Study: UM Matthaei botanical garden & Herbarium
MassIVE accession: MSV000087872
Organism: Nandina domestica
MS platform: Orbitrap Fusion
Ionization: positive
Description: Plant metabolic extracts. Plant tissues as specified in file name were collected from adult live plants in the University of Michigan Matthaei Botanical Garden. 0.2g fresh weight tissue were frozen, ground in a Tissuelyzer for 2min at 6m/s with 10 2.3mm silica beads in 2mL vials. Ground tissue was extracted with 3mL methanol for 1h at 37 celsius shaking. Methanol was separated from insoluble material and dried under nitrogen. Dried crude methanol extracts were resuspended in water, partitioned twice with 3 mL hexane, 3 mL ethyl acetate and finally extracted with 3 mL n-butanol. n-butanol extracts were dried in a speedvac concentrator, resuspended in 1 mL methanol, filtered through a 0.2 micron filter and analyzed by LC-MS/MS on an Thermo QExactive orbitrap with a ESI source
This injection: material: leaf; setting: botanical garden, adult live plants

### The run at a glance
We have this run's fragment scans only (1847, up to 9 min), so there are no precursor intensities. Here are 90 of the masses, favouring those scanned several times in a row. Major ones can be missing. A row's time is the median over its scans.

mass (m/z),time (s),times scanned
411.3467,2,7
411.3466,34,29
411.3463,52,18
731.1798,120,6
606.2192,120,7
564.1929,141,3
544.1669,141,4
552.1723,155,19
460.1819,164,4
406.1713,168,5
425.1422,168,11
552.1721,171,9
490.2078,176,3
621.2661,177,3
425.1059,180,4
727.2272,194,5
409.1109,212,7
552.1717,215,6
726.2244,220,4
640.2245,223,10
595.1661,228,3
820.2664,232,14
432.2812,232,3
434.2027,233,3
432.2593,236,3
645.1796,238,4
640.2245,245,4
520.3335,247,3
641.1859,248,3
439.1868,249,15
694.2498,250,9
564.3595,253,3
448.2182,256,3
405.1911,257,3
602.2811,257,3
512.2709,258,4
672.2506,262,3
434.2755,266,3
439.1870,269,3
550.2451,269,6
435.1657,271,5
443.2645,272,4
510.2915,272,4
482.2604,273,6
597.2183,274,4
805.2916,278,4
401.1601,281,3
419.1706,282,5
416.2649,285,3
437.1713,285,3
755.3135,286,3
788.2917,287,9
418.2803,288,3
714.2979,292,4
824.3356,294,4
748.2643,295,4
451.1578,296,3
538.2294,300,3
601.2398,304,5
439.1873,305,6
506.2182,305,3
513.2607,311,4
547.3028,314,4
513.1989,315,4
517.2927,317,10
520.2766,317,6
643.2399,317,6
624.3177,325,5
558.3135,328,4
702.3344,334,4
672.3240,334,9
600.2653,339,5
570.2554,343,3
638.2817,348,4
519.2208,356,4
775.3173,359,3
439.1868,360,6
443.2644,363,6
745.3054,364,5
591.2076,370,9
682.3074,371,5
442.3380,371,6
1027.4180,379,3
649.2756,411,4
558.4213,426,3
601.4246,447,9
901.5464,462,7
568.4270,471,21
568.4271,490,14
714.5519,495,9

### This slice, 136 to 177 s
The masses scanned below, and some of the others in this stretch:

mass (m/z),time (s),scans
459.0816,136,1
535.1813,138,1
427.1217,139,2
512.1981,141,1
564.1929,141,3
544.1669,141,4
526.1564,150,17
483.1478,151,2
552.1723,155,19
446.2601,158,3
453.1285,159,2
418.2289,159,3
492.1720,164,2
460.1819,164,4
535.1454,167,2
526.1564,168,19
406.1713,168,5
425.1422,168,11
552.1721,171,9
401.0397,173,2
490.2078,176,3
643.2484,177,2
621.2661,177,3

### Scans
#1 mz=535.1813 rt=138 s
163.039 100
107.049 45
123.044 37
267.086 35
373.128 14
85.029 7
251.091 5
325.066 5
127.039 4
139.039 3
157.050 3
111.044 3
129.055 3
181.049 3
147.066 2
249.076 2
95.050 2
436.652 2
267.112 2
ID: C26H31O12+; most likely C26H30O12 as [M+H]+. No structure assigned. (p = 0.72).
Assigned peaks:
- 373.128 = C20H21O7+
- 267.086 = C13H15O6+
- 251.091 = C13H15O5+
- 163.039 = C9H7O3+
- 127.039 = C6H7O3+
- 123.044 = C7H7O2+
- 107.049 = C7H7O+
- 85.029 = C4H5O2+

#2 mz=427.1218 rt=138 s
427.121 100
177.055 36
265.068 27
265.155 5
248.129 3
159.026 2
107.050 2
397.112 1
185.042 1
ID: C17H24NaO11+; most likely C17H24O11 as [M+Na]+. No structure assigned. (p = 0.81).
Assigned peaks:
- 427.121 = precursor
- 265.068 = C11H14NaO6+
- 177.055 = C10H9O3+
- 159.026 = C4H8NaO5+
- 107.050 = C7H7O+

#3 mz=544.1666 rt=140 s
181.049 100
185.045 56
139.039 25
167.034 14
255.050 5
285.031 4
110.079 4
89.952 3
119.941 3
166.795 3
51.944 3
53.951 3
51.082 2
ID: C23H30NO14+; most likely C23H26O14 as [M+NH4]+. No structure assigned. (p = 0.92).
Assigned peaks:
- 255.050 = C11H11O7+
- 185.045 = C8H9O5+
- 181.049 = C9H9O4+
- 167.034 = C8H7O4+
- 139.039 = C7H7O3+

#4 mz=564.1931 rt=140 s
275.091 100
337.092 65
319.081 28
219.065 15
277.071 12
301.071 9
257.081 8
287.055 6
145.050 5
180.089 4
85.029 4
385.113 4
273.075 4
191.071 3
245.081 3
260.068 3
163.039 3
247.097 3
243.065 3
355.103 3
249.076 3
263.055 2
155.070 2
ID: C23H34NO15+; most likely C23H30O15 as [M+NH4]+. No structure assigned. (p = 0.74).
Assigned peaks:
- 337.092 = C16H17O8+
- 301.071 = C16H13O6+
- 287.055 = C15H11O6+
- 277.071 = C14H13O6+
- 275.091 = C15H15O5+
- 257.081 = C15H13O4+
- 219.065 = C12H11O4+
- 145.050 = C6H9O4+

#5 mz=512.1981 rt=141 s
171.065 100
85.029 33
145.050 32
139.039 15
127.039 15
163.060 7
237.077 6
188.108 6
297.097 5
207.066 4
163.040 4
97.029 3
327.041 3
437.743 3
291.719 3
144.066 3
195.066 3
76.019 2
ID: C20H34NO14+; most likely C20H30O14 as [M+NH4]+. No structure assigned. (p = 0.97). Class: Organooxygen compounds.
Assigned peaks:
- 237.077 = C12H13O5+
- 207.066 = C11H11O4+
- 188.108 = C12H14NO+
- 171.065 = C8H11O4+
- 163.060 = C6H11O5+
- 145.050 = C6H9O4+
- 139.039 = C7H7O3+
- 127.039 = C6H7O3+
- 85.029 = C4H5O2+

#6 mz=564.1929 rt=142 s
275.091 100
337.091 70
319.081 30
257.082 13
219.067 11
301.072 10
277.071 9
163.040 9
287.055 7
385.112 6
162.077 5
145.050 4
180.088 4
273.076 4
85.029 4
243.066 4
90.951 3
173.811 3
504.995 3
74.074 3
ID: C23H34NO15+; most likely C23H30O15 as [M+NH4]+. No structure assigned. (p = 0.74).
Assigned peaks:
- 385.112 = C17H21O10+
- 337.091 = C16H17O8+
- 301.072 = C16H13O6+
- 287.055 = C15H11O6+
- 277.071 = C14H13O6+
- 275.091 = C15H15O5+
- 273.076 = C15H13O5+
- 257.082 = C15H13O4+
- 180.088 = C6H14NO5+
- 163.040 = C9H7O3+
- 162.077 = C6H12NO4+
- 145.050 = C6H9O4+

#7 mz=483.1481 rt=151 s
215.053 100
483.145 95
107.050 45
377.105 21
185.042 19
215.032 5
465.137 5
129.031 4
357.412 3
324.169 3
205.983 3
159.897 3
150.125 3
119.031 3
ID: C20H28NaO12+; most likely C20H28O12 as [M+Na]+. No structure assigned. (p = 0.95). Class: Organooxygen compounds.
Assigned peaks:
- 483.145 = precursor
- 465.137 = C20H26NaO11+ (H2O lost)
- 377.105 = C13H22NaO11+
- 215.053 = C7H12NaO6+
- 215.032 = C10H8NaO4+
- 185.042 = C6H10NaO5+
- 107.050 = C7H7O+

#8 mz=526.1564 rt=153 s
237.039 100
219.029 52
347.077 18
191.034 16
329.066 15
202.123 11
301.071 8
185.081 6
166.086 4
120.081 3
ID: C23H28NO13+; most likely C23H24O13 as [M+NH4]+. No structure assigned. (p = 0.98).
Assigned peaks:
- 347.077 = C17H15O8+
- 329.066 = C17H13O7+
- 301.071 = C16H13O6+
- 237.039 = C11H9O6+
- 219.029 = C11H7O5+
- 202.123 = C13H16NO+
- 191.034 = C10H7O4+
- 185.081 = C9H13O4+
- 166.086 = C9H12NO2+

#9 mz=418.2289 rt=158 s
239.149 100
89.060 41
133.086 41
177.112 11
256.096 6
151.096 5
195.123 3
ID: C16H36NO11+; most likely C16H32O11 as [M+NH4]+. No structure assigned. (p = 1.00). Class: Organooxygen compounds.
Assigned peaks:
- 239.149 = C10H23O6+
- 177.112 = C8H17O4+
- 151.096 = C6H15O4+
- 133.086 = C6H13O3+
- 89.060 = C4H9O2+
Candidates for C16H32O11 [M+NH4]+, with the chance of each:
- OCCOCCOCCOCCOCCOC1OC(CO)C(O)C(O)C1O (in silico) (20%)
- none of these (80%)

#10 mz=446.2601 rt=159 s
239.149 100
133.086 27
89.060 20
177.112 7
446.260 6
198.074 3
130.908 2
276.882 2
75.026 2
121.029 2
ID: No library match. Tentative formulas, best first: C18H40NO11+ 0.50. By mass alone: 133.086 C6H13O3+, 89.060 C4H9O2+.

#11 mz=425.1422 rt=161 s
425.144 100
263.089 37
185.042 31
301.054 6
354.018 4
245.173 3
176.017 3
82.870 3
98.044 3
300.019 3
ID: C18H26NaO10+; most likely C18H26O10 as [M+Na]+. No structure assigned. (p = 0.83).
Assigned peaks:
- 425.144 = precursor
- 301.054 = C10H14NaO9+
- 263.089 = C12H16NaO5+
- 185.042 = C6H10NaO5+

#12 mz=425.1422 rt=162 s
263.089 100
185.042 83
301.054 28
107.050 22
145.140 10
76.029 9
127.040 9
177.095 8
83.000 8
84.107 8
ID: C18H26NaO10+; most likely C18H26O10 as [M+Na]+. No structure assigned. (p = 0.80).
Assigned peaks:
- 301.054 = C10H14NaO9+
- 263.089 = C12H16NaO5+
- 185.042 = C6H10NaO5+
- 107.050 = C7H7O+

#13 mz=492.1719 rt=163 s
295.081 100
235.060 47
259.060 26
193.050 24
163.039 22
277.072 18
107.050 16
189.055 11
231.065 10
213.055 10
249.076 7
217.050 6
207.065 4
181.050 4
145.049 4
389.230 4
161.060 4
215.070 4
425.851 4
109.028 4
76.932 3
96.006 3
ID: C20H30NO13+; most likely C20H26O13 as [M+NH4]+. No structure assigned. (p = 0.98).
Assigned peaks:
- 295.081 = C14H15O7+
- 259.060 = C14H11O5+
- 249.076 = C13H13O5+
- 235.060 = C12H11O5+
- 231.065 = C13H11O4+
- 217.050 = C12H9O4+
- 213.055 = C13H9O3+
- 207.065 = C11H11O4+
- 193.050 = C10H9O4+
- 189.055 = C11H9O3+
- 181.050 = C9H9O4+
- 163.039 = C9H7O3+
- 145.049 = C6H9O4+
- 107.050 = C7H7O+

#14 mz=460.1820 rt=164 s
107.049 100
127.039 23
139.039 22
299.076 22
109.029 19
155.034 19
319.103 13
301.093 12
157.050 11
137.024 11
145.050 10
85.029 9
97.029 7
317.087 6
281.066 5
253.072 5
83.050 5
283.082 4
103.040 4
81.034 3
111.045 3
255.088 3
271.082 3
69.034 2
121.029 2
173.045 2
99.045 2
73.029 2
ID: C20H30NO11+; most likely C20H26O11 as [M+NH4]+. No structure assigned. (p = 0.99).
Assigned peaks:
- 319.103 = C13H19O9+
- 317.087 = C13H17O9+
- 301.093 = C13H17O8+
- 299.076 = C13H15O8+
- 283.082 = C13H15O7+
- 281.066 = C13H13O7+
- 253.072 = C12H13O6+
- 157.050 = C7H9O4+
- 155.034 = C7H7O4+
- 145.050 = C6H9O4+
- 139.039 = C7H7O3+
- 137.024 = C7H5O3+
- 127.039 = C6H7O3+
- 109.029 = C6H5O2+
- 107.049 = C7H7O+
- 97.029 = C5H5O2+
- 85.029 = C4H5O2+
- 83.050 = C5H7O+

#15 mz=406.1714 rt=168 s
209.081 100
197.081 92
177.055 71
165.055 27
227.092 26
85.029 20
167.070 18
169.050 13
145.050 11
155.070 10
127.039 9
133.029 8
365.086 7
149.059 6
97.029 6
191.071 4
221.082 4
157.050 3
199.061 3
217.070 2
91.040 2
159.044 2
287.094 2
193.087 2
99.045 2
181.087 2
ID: C17H28NO10+; most likely C17H24O10 as [M+NH4]+. No structure assigned. (p = 0.99).
Assigned peaks:
- 227.092 = C11H15O5+
- 209.081 = C11H13O4+
- 197.081 = C10H13O4+
- 191.071 = C11H11O3+
- 177.055 = C10H9O3+
- 169.050 = C8H9O4+
- 167.070 = C9H11O3+
- 165.055 = C9H9O3+
- 155.070 = C8H11O3+
- 149.059 = C9H9O2+
- 145.050 = C6H9O4+
- 133.029 = C8H5O2+
- 127.039 = C6H7O3+
- 97.029 = C5H5O2+
- 85.029 = C4H5O2+
Candidates for C17H24O10 [M+NH4]+, with the chance of each:
- COc1cc(C2OC3C(OC2CO)OC(CO)C(O)C3O)cc(OC)c1O (7%)
- COc1ccc(C2OC3C(OC2CO)OC(CO)C(O)C3O)c(OC)c1O (6%)
- none of these (87%)

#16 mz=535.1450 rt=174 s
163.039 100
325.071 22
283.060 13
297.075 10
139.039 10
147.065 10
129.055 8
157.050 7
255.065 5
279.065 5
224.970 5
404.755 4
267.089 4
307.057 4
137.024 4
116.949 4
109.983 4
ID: C25H27O13+; most likely C25H26O13 as [M+H]+. No structure assigned. (p = 0.96).
Assigned peaks:
- 325.071 = C18H13O6+
- 297.075 = C17H13O5+
- 283.060 = C16H11O5+
- 279.065 = C17H11O4+
- 255.065 = C15H11O4+
- 163.039 = C9H7O3+
- 157.050 = C7H9O4+
- 147.065 = C6H11O4+
- 139.039 = C7H7O3+
- 129.055 = C6H9O3+

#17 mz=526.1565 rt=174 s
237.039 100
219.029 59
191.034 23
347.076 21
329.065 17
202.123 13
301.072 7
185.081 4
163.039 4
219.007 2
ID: C23H28NO13+; most likely C23H24O13 as [M+NH4]+. No structure assigned. (p = 0.98).
Assigned peaks:
- 347.076 = C17H15O8+
- 329.065 = C17H13O7+
- 301.072 = C16H13O6+
- 237.039 = C11H9O6+
- 219.029 = C11H7O5+
- 202.123 = C13H16NO+
- 191.034 = C10H7O4+
- 185.081 = C9H13O4+

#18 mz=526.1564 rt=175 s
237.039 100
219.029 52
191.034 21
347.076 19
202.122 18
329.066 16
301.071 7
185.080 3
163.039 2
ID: C23H28NO13+; most likely C23H24O13 as [M+NH4]+. No structure assigned. (p = 0.98).
Assigned peaks:
- 347.076 = C17H15O8+
- 329.066 = C17H13O7+
- 301.071 = C16H13O6+
- 237.039 = C11H9O6+
- 219.029 = C11H7O5+
- 202.122 = C13H16NO+
- 191.034 = C10H7O4+

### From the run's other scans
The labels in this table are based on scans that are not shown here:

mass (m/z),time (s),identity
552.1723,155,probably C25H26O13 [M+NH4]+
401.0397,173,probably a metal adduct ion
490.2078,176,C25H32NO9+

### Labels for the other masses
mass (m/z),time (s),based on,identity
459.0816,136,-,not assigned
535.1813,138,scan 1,probably C26H30O12 [M+H]+
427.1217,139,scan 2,probably C17H24O11 [M+Na]+
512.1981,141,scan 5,probably C20H30O14 [M+NH4]+
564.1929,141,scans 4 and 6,probably C23H30O15 [M+NH4]+
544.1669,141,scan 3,probably C23H26O14 [M+NH4]+
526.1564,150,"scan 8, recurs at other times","probably C23H24O13 [M+NH4]+ (perhaps background, or a peak's tail)"
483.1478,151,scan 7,probably C20H28O12 [M+Na]+
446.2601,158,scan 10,not assigned
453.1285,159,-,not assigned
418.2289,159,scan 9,probably C16H32O11 [M+NH4]+
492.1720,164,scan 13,probably C20H26O13 [M+NH4]+
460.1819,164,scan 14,probably C20H26O11 [M+NH4]+
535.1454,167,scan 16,probably C25H26O13 [M+H]+
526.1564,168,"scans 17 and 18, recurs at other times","probably C23H24O13 [M+NH4]+ (perhaps background, or a peak's tail)"
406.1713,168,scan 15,probably C17H24O10 [M+NH4]+
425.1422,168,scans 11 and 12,probably C18H26O10 [M+Na]+
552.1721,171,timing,probably [M+NH4]+ of the molecule that gives 535.1454 (C25H26O13)
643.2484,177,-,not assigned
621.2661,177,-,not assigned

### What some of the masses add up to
- At 167 s, 2 masses probably come from one molecule, C25H26O13: 535.1454 [M+H]+ and 552.1721 [M+NH4]+.